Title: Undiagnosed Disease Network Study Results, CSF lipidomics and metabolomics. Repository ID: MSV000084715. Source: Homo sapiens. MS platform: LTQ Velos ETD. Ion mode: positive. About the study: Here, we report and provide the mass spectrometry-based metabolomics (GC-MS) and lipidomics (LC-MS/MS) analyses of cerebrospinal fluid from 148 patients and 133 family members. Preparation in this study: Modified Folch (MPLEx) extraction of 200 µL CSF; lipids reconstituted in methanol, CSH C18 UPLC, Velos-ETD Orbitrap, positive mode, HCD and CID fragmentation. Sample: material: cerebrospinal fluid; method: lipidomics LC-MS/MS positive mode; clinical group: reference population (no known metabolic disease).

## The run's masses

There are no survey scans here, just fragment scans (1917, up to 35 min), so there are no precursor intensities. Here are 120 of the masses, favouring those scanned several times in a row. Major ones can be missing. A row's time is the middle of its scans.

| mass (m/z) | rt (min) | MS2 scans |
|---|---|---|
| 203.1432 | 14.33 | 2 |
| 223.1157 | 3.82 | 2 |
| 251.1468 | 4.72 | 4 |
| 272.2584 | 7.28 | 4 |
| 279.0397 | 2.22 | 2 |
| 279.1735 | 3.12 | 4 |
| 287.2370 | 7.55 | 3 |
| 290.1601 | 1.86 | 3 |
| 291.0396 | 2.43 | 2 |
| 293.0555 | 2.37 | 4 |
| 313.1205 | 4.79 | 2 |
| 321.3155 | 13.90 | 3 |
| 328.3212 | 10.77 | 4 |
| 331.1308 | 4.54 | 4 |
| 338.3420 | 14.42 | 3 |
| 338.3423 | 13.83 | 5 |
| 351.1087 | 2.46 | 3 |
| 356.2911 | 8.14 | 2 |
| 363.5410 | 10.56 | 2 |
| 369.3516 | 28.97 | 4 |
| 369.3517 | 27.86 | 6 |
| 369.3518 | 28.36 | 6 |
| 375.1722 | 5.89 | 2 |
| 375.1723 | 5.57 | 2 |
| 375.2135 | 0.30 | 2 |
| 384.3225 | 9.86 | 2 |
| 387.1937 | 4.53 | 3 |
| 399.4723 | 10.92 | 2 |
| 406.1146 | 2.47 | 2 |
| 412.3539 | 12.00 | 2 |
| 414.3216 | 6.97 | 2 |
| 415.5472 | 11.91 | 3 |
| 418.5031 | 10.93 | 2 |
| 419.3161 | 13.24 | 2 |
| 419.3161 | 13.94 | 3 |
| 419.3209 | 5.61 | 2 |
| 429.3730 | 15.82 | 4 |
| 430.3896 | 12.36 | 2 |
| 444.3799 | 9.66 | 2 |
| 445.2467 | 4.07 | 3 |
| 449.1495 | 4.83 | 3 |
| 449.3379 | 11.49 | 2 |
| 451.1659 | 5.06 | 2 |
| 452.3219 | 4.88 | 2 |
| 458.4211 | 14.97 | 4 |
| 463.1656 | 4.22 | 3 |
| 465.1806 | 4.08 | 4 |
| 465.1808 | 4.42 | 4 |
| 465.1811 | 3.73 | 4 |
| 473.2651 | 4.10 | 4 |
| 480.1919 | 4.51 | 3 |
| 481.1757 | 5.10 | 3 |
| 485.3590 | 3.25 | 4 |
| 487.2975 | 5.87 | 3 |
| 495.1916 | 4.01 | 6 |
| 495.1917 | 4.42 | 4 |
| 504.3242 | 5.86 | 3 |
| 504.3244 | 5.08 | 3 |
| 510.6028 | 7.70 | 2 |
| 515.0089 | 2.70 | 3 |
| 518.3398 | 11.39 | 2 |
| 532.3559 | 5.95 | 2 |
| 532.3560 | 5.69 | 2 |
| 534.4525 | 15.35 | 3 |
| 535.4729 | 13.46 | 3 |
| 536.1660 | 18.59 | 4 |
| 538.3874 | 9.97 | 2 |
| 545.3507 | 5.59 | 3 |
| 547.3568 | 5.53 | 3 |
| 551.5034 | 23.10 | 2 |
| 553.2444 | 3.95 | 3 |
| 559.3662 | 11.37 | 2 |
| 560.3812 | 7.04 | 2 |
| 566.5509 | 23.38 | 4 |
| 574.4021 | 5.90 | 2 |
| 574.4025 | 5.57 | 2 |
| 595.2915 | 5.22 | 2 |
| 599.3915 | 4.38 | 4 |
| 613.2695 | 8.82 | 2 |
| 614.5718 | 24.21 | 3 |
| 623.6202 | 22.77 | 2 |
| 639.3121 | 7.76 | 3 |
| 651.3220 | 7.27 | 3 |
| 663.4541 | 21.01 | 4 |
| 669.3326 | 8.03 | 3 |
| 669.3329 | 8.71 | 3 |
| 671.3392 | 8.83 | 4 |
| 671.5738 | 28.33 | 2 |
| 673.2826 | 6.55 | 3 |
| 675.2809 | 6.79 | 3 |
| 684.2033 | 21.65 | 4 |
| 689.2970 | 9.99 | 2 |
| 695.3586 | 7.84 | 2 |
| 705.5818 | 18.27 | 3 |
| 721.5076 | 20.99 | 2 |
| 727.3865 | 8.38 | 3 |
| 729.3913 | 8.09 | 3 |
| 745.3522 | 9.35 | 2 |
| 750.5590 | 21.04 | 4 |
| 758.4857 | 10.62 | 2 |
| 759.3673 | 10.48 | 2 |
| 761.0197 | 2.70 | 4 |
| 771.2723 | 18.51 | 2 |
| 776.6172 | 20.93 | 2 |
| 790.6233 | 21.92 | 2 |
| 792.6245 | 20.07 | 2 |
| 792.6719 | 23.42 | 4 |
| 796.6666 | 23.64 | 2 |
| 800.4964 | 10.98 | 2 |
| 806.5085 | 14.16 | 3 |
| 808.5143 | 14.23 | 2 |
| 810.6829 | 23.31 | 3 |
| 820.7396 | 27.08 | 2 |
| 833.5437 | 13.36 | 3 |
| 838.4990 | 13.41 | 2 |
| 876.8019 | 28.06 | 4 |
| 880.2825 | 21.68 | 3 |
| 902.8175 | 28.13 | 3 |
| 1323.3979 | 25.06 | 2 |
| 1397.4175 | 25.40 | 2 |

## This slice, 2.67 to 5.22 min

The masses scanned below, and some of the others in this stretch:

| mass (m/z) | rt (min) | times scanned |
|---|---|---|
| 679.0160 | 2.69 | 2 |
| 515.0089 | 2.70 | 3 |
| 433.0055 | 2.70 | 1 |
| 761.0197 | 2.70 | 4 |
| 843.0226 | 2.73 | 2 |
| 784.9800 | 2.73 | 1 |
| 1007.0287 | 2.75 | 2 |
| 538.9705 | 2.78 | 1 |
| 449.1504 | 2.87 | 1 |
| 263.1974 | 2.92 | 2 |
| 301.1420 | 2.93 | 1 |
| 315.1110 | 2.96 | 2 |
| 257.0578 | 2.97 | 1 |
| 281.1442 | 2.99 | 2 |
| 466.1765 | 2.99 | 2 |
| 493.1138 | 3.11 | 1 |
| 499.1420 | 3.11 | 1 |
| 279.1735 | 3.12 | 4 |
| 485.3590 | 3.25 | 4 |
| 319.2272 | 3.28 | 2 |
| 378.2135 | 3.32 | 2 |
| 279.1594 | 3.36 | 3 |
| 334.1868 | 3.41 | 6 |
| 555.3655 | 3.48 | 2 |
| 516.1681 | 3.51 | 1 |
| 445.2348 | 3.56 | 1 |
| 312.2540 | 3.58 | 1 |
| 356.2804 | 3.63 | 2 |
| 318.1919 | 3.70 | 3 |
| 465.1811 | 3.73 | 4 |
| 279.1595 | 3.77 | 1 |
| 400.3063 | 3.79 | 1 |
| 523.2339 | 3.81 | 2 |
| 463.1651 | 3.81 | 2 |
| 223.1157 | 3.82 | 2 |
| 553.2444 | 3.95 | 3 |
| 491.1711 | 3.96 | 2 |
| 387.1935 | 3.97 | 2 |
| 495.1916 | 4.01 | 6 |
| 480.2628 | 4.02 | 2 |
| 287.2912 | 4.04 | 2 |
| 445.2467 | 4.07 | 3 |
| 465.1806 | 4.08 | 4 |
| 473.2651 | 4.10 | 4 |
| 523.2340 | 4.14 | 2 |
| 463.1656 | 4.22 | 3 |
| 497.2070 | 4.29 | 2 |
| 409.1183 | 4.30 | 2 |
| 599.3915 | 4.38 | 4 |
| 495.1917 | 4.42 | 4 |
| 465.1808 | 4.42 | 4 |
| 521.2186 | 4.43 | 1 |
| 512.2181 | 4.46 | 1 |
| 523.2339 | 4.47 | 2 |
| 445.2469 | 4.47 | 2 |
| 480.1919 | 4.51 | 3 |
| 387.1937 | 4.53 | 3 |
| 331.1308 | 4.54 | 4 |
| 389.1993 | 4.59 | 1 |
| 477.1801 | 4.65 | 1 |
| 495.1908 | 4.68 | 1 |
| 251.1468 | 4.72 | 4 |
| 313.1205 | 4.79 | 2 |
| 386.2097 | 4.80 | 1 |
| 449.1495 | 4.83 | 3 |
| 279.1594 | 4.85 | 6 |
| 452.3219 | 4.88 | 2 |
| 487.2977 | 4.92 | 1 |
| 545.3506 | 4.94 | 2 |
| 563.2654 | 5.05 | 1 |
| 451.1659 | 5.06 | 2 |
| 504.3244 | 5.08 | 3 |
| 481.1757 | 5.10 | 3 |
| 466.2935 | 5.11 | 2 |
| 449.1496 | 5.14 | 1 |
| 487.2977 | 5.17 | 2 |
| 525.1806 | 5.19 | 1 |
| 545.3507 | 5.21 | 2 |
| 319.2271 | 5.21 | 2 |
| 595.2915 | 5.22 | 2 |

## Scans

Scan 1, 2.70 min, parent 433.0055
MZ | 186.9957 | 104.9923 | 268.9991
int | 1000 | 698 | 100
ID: Reads as salt cluster ion (C10H15O10Na6+). (p = 0.87)

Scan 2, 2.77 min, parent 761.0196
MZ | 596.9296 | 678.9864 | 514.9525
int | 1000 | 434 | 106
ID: Reads as salt cluster ion (C18H27O18Na10+). This scan alone may not settle the call. (p = 0.84)

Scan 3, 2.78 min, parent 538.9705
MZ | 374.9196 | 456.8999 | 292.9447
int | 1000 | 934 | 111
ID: Likely inorganic or metal-containing ion. (p = 0.80)

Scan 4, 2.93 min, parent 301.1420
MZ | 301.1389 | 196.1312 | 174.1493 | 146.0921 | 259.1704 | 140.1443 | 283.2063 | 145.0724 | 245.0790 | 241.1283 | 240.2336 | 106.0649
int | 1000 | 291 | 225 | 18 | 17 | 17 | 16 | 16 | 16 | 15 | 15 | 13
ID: Ion formula probably C16H22NaO4+. This ion alone may not settle the call.

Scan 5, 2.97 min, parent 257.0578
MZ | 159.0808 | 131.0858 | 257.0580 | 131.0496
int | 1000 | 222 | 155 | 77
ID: Mass differences fit H3PO4 to 159.0808. Candidate ion formulas, none certain: C11H14O5P+, score 0.54; C12H14ClO4+, score 0.34. If right, neutral C11H13O5P, [M+H]+. If C11H14O5P+: assigned product ions: 159.0808 C11H11O+, 131.0858 C10H11+, 131.0496 C9H7O+. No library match.

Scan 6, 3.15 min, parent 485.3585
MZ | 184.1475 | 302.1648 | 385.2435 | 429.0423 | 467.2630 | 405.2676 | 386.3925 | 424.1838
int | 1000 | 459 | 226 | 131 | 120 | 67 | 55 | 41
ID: The ion is C26H49N2O6+. This scan alone may not settle the call.

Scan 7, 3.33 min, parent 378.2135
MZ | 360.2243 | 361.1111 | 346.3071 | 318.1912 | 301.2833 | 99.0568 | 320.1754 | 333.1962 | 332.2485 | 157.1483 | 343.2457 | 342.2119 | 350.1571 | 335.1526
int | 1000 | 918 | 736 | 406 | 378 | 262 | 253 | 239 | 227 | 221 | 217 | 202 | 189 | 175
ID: No confident formula. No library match.

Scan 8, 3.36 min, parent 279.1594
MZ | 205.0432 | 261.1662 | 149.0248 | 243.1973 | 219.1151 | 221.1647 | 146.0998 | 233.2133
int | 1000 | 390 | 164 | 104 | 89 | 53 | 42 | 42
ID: The ion is C16H23O4+. This scan alone may not settle the call. Much of the strong signal is not assigned to this ion.

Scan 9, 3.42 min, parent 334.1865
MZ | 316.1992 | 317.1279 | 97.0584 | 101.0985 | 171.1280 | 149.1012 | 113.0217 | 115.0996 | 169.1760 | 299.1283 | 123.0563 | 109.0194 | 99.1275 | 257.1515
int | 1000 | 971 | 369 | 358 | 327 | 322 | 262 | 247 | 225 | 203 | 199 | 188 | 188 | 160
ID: The ion is C15H28NO7+. This scan alone may not settle the call. Much of the strong signal is not assigned to this ion.

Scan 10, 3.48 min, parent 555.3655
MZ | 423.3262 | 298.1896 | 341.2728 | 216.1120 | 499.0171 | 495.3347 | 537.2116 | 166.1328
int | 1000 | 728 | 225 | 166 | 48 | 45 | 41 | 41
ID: Ion formula probably C29H51N2O8+. This scan alone may not settle the call.

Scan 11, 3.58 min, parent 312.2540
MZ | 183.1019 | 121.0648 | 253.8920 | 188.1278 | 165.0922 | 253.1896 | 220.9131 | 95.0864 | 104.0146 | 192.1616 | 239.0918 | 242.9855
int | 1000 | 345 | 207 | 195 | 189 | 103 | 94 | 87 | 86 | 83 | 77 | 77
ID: Candidate ion formulas, none certain: C18H34NO3+, score 0.70. If right, neutral C18H33NO3, [M+H]+. If C18H34NO3+: assigned product ions: 188.1278 C9H18NO3+, 183.1019 C10H15O3+, 165.0922 C10H13O2+, 121.0648 C8H9O+, 95.0864 C7H11+. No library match.

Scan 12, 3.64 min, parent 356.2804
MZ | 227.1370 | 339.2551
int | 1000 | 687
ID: The ion is C20H38NO4+. This scan alone may not settle the call. Much of the strong signal is not assigned to this ion.

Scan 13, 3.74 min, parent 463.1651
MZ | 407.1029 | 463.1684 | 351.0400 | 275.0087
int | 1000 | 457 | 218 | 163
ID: Mass differences fit C4H8 to 407.1029. Candidate ion formulas, none certain: C29H23N2O4+, score 0.61; C21H27N4O6S+, score 0.16. If right, neutral C29H22N2O4, [M+H]+. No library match.

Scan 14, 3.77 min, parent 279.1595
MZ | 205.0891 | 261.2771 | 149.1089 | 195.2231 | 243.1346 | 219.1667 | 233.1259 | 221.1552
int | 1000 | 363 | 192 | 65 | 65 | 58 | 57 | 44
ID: The ion is C16H23O4+. This scan alone may not settle the call. Much of the strong signal is not assigned to this ion.

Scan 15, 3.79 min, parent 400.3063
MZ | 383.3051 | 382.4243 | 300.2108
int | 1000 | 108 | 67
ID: Ion formula probably C22H42NO5+. (p = 0.76)

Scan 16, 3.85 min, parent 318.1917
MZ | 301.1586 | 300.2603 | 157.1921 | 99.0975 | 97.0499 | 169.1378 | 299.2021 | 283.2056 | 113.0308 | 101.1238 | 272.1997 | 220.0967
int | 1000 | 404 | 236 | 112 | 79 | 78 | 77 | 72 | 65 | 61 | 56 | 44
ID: The ion is C15H28NO6+. This scan alone may not settle the call.

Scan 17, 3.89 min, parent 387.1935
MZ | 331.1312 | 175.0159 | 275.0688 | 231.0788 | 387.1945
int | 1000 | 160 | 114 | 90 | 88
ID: Mass differences fit C4H8 to 331.1312. Candidate ion formulas, none certain: C19H32O6P+, score 0.56; C24H28NaO3+, score 0.09. If C19H32O6P+: assigned product ions: 331.1312 C15H24O6P+, 275.0688 C11H16O6P+, 231.0788 C10H16O4P+, 175.0159 C6H8O4P+. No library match.

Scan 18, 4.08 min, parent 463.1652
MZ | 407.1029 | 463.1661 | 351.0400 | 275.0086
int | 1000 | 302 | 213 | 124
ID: Mass differences fit C4H8 to 407.1029. Candidate ion formulas, none certain: C29H23N2O4+, score 0.26. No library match.

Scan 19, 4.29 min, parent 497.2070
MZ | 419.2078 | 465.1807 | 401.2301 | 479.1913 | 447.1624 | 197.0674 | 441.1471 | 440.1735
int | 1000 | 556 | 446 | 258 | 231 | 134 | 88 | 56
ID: [M+H]+ of C25H29ClN6O3, probably CCC(=O)Nc1cccc(Oc2nc(Nc3ccc(N4CCN(C)CC4)cc3OC)ncc2Cl)c1. This scan alone may not settle the call. (p = 0.71).
Structure candidates for C25H29ClN6O3 [M+H]+, most likely first:
- CCC(=O)Nc1cccc(Oc2nc(Nc3ccc(N4CCN(C)CC4)cc3OC)ncc2Cl)c1: 0.71
- none of these: 0.29
Peak assignments:
- 465.1807 C24H26ClN6O2+ (CH4O lost)
- 440.1735 C24H27ClN3O3+ (CH3N3 lost)
- 419.2078 C24H27N4O3+ (CH3ClN2 lost)
- 197.0674 C7H9N4O3+

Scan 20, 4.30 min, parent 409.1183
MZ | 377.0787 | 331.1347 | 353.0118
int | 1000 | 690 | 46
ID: Likely metal adduct ion. This scan alone may not settle the call. (p = 0.79)

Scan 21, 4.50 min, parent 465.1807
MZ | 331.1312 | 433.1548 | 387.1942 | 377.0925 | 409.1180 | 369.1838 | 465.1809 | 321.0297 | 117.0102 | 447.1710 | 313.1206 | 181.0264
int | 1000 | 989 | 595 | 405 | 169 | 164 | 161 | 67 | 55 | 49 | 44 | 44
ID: Mass differences fit CH4O to 433.1548, C4H8 to 409.1180. Candidate ion formulas, none certain: C20H35O8P2+, score 0.60. If right, neutral C20H34O8P2, [M+H]+. If C20H35O8P2+: assigned product ions: 447.1710 C20H33O7P2+, 433.1548 C19H31O7P2+, 409.1180 C16H27O8P2+, 377.0925 C15H23O7P2+, 369.1838 C19H30O5P+, 321.0297 C11H15O7P2+, 313.1206 C15H22O5P+, 181.0264 C5H10O5P+. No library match.

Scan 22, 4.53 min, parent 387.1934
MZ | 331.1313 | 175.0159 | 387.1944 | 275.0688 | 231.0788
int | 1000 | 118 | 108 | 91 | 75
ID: Mass differences fit C4H8 to 331.1313. Candidate ion formulas, none certain: C19H32O6P+, score 0.57; C24H28NaO3+, score 0.09. If C19H32O6P+: assigned product ions: 331.1313 C15H24O6P+, 275.0688 C11H16O6P+, 231.0788 C10H16O4P+, 175.0159 C6H8O4P+. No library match.

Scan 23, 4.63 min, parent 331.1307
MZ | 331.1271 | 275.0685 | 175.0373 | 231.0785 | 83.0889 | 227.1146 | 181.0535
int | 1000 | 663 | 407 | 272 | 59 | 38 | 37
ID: Mass differences fit C4H8 to 275.0685. Candidate ion formulas, none certain: C15H24O6P+, score 0.63; C20H20NaO3+, score 0.14. If right, neutral C15H23O6P, [M+H]+. If C15H24O6P+: fragment formulas: 275.0685 C11H16O6P+, 231.0785 C10H16O4P+, 175.0373 C3H12O6P+. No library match.

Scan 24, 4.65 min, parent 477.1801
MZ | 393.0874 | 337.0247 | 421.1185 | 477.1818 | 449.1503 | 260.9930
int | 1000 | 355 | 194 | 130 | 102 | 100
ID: Mass differences fit C2H4 to 449.1503, C4H8 to 421.1185. Candidate ion formulas, none certain: C22H29N4O6S+, score 0.25. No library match.

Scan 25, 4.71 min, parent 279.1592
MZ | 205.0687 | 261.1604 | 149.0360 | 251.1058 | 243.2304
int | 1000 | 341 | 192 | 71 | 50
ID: The ion is C16H23O4+. This scan alone may not settle the call. Much of the strong signal is not assigned to this ion.

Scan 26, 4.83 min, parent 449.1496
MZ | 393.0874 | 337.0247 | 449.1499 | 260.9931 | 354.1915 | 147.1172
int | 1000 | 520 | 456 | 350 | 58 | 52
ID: Mass differences fit C4H8 to 393.0874. By mass alone: 147.1172 C11H15+. No confident formula. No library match.

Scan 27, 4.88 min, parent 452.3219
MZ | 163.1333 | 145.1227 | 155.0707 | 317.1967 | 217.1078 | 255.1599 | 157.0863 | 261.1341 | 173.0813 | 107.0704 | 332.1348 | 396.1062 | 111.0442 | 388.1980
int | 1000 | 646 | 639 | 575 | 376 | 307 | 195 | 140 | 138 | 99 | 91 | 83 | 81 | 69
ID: [M+NH4]+ of C22H42O8, probably Bis[2-(2-butoxyethoxy)ethyl] hexandioate, CCCCOCCOCCOC(=O)CCCCC(=O)OCCOCCOCCCC. (p = 0.72).
Structure candidates for C22H42O8 [M+NH4]+, most likely first:
- Bis[2-(2-butoxyethoxy)ethyl] hexandioate, CCCCOCCOCCOC(=O)CCCCC(=O)OCCOCCOCCCC: 0.72
- bis[2-[2-(2-methylpropoxy)ethoxy]ethyl] hexanedioate, CC(C)COCCOCCOC(=O)CCCCC(=O)OCCOCCOCC(C)C: 0.07
- bis[2-(2-butoxyethoxy)ethyl] 3-methylpentanedioate, CCCCOCCOCCOC(=O)CC(C)CC(=O)OCCOCCOCCCC: 0.03
- none of these: 0.18
Peak assignments:
- 217.1078 C10H17O5+
- 173.0813 C8H13O4+
- 163.1333 C8H19O3+
- 157.0863 C8H13O3+
- 155.0707 C8H11O3+
- 145.1227 C8H17O2+
- 111.0442 C6H7O2+
- 107.0704 C4H11O3+

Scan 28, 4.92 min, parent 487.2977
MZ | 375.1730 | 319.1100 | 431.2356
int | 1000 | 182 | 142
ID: [M+H]+ of C29H43O4P; best candidate, uncertain: CC(C)(C)c1cc2c(c(C(C)(C)C)c1)OP(=O)(O)Oc1c(cc(C(C)(C)C)cc1C(C)(C)C)C2. (p = 0.53).
Structure candidates for C29H43O4P [M+H]+, most likely first:
- CC(C)(C)c1cc2c(c(C(C)(C)C)c1)OP(=O)(O)Oc1c(cc(C(C)(C)C)cc1C(C)(C)C)C2: 0.53
- CC(C)(C)c1ccc2c(C(C)(C)C)c1Cc1c(C(C)(C)C)ccc(c1C(C)(C)C)OP(=O)(O)O2: 0.04
- COP1(=O)Oc2c(cc(C(C)(C)C)cc2C(C)(C)C)-c2cc(C(C)(C)C)cc(C(C)(C)C)c2O1: 0.04
- CC(C)(C)c1cc2c(c(C(C)(C)C)c1)Cc1c(cc(C(C)(C)C)cc1C(C)(C)C)OP(=O)(O)O2: 0.04
- none of these: 0.35
Peak assignments:
- 431.2356 C25H36O4P+ (C4H8 lost)
- 375.1730 C21H28O4P+
- 319.1100 C17H20O4P+

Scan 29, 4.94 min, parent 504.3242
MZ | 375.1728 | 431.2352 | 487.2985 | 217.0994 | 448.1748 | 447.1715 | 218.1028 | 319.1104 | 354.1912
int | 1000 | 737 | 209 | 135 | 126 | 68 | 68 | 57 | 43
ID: Ion formula probably C29H47NO4P+. (p = 0.59).
Structure candidates for C29H43O4P [M+NH4]+, most likely first:
- CC(C)(C)c1cc2c(c(C(C)(C)C)c1)OP(=O)(O)Oc1c(cc(C(C)(C)C)cc1C(C)(C)C)C2: 0.47
- none of these: 0.53
Peak assignments:
- 487.2985 C29H44O4P+ (NH3 lost)
- 431.2352 C25H36O4P+ (C4H11N lost)
- 375.1728 C21H28O4P+
- 319.1104 C17H20O4P+
- 217.0994 C10H18O3P+

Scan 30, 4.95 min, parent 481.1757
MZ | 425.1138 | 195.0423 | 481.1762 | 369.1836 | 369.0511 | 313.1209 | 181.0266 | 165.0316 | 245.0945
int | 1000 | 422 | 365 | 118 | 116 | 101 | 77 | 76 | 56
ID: Mass differences fit C4H8 to 425.1138. Candidate ion formulas, none certain: C20H35O9P2+, score 0.40. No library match.

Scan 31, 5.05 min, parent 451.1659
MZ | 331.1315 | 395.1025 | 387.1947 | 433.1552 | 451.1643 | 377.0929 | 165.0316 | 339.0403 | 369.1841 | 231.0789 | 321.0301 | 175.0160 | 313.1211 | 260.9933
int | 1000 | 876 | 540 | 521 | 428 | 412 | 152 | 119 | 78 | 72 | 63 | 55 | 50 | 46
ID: Mass differences fit H2O to 433.1552, C4H8 to 395.1025. No confident formula. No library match.

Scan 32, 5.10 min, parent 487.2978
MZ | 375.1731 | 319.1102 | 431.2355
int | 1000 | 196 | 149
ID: [M+H]+ of C29H43O4P; best candidate, uncertain: CC(C)(C)c1cc2c(c(C(C)(C)C)c1)OP(=O)(O)Oc1c(cc(C(C)(C)C)cc1C(C)(C)C)C2. (p = 0.54). Likely class: Organic phosphoric acids and derivatives.
Structure candidates for C29H43O4P [M+H]+, most likely first:
- CC(C)(C)c1cc2c(c(C(C)(C)C)c1)OP(=O)(O)Oc1c(cc(C(C)(C)C)cc1C(C)(C)C)C2: 0.54
- CC(C)(C)c1ccc2c(C(C)(C)C)c1Cc1c(C(C)(C)C)ccc(c1C(C)(C)C)OP(=O)(O)O2: 0.04
- COP1(=O)Oc2c(cc(C(C)(C)C)cc2C(C)(C)C)-c2cc(C(C)(C)C)cc(C(C)(C)C)c2O1: 0.04
- CC(C)(C)c1cc2c(c(C(C)(C)C)c1)Cc1c(cc(C(C)(C)C)cc1C(C)(C)C)OP(=O)(O)O2: 0.04
- none of these: 0.34
Peak assignments:
- 431.2355 C25H36O4P+ (C4H8 lost)
- 375.1731 C21H28O4P+
- 319.1102 C17H20O4P+

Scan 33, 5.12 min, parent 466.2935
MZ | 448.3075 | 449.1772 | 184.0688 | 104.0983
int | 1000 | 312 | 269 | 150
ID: The ion is C22H45NO7P+. This scan alone may not settle the call. Much of the strong signal is not assigned to this ion.

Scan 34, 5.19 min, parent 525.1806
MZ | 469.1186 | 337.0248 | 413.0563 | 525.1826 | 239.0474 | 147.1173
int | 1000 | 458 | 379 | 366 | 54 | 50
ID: Ion formula probably C25H35O8P2+. (p = 0.67).
Structure candidates for C25H34O8P2 [M+H]+, most likely first:
- CC(C)(C)c1ccc(OP2(=O)OCC3(COP(=O)(Oc4ccccc4)OC3)CO2)c(C(C)(C)C)c1 (in silico): 0.13
- none of these: 0.87
Peak assignments:
- 525.1826 C25H35O8P2+ precursor
- 469.1186 C21H27O8P2+ (C4H8 lost)
- 413.0563 C17H19O8P2+
- 337.0248 C11H15O8P2+
- 239.0474 C11H12O4P+
- 147.1173 C11H15+

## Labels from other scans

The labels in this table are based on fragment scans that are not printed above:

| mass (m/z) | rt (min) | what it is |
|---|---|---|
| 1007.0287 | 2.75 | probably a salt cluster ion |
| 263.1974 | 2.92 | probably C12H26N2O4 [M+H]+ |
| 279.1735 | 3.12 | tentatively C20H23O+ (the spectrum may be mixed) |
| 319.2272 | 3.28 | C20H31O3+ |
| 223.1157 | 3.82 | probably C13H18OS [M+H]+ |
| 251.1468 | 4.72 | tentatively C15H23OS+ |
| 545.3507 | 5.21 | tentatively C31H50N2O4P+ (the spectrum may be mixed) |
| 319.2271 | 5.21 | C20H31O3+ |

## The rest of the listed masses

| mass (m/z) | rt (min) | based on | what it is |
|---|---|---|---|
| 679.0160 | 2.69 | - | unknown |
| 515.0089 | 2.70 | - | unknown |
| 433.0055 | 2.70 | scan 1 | probably a salt cluster ion |
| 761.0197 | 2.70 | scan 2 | probably a salt cluster ion |
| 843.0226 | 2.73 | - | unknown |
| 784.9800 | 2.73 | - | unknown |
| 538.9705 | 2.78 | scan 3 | probably an inorganic or metal-containing ion |
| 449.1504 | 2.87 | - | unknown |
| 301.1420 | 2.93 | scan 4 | tentatively C16H22NaO4+ |
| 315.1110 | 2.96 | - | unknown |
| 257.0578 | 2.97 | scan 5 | unknown |
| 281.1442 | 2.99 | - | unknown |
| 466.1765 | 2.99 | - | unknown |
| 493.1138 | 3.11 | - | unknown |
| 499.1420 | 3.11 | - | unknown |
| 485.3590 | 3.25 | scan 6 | probably C26H49N2O6+ |
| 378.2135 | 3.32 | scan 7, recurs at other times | unknown (perhaps background, or a peak's tail) |
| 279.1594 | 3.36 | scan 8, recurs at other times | probably C16H23O4+ (the spectrum may be mixed) (perhaps background, or a peak's tail) |
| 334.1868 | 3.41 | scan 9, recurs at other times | probably C15H28NO7+ (the spectrum may be mixed) (perhaps background, or a peak's tail) |
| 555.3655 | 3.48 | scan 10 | tentatively C29H51N2O8+ |
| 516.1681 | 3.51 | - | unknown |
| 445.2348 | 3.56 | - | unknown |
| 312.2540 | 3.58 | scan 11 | unknown |
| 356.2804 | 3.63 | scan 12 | probably C20H38NO4+ (the spectrum may be mixed) |
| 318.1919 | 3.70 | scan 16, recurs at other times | probably C15H28NO6+ (perhaps background, or a peak's tail) |
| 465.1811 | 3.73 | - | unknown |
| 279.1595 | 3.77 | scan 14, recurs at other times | probably C16H23O4+ (the spectrum may be mixed) (perhaps background, or a peak's tail) |
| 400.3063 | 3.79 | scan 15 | tentatively C22H42NO5+ |
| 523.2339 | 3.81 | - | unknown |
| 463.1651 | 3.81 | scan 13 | unknown |
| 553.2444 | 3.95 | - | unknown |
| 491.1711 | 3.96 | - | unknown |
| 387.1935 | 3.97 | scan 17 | unknown |
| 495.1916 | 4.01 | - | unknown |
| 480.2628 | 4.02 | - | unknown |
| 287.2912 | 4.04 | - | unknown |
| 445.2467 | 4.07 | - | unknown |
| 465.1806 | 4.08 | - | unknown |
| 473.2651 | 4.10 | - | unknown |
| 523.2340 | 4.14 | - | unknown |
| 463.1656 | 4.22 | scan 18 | unknown |
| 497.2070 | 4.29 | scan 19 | likely CCC(=O)Nc1cccc(Oc2nc(Nc3ccc(N4CCN(C)CC4)cc3OC)ncc2Cl)c1, C25H29ClN6O3 [M+H]+ |
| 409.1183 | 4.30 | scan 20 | probably a metal adduct ion |
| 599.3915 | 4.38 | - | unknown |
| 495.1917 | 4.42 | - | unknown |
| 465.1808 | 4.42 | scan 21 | unknown |
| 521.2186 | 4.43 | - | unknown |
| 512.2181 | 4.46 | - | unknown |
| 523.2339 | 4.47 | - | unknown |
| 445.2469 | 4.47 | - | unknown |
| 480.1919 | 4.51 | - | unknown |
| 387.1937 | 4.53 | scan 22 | unknown |
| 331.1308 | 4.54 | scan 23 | unknown |
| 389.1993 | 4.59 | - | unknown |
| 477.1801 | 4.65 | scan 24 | unknown |
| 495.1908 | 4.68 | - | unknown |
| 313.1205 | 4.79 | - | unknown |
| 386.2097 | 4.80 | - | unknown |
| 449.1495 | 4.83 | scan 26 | unknown |
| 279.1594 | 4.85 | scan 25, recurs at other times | probably C16H23O4+ (the spectrum may be mixed) (perhaps background, or a peak's tail) |
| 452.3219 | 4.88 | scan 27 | likely Bis[2-(2-butoxyethoxy)ethyl] hexandioate, C22H42O8 [M+NH4]+, usually a lab contaminant |
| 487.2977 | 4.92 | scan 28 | tentatively CC(C)(C)c1cc2c(c(C(C)(C)C)c1)OP(=O)(O)Oc1c(cc(C(C)(C)C)cc1C(C)(C)C)C2, C29H43O4P [M+H]+, usually a lab contaminant |
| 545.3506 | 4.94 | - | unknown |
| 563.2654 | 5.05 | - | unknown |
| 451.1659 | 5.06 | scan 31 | unknown |
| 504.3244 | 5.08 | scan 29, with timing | probably [M+NH4]+ of the molecule that gives 487.2977 (C29H43O4P), usually a lab contaminant |
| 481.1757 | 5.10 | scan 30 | unknown |
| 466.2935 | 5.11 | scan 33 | probably C22H45NO7P+ (the spectrum may be mixed) |
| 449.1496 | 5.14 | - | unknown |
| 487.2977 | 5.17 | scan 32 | tentatively CC(C)(C)c1cc2c(c(C(C)(C)C)c1)OP(=O)(O)Oc1c(cc(C(C)(C)C)cc1C(C)(C)C)C2, C29H43O4P [M+H]+, usually a lab contaminant |
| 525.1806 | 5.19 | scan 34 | tentatively C25H35O8P2+ |
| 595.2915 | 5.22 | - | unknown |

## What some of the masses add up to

- At 5.17 min, 2 masses probably come from one molecule, tentatively CC(C)(C)c1cc2c(c(C(C)(C)C)c1)OP(=O)(O)Oc1c(cc(C(C)(C)C)cc1C(C)(C)C)C2 (C29H43O4P), usually a lab contaminant: 487.2977 [M+H]+ and 504.3244 [M+NH4]+.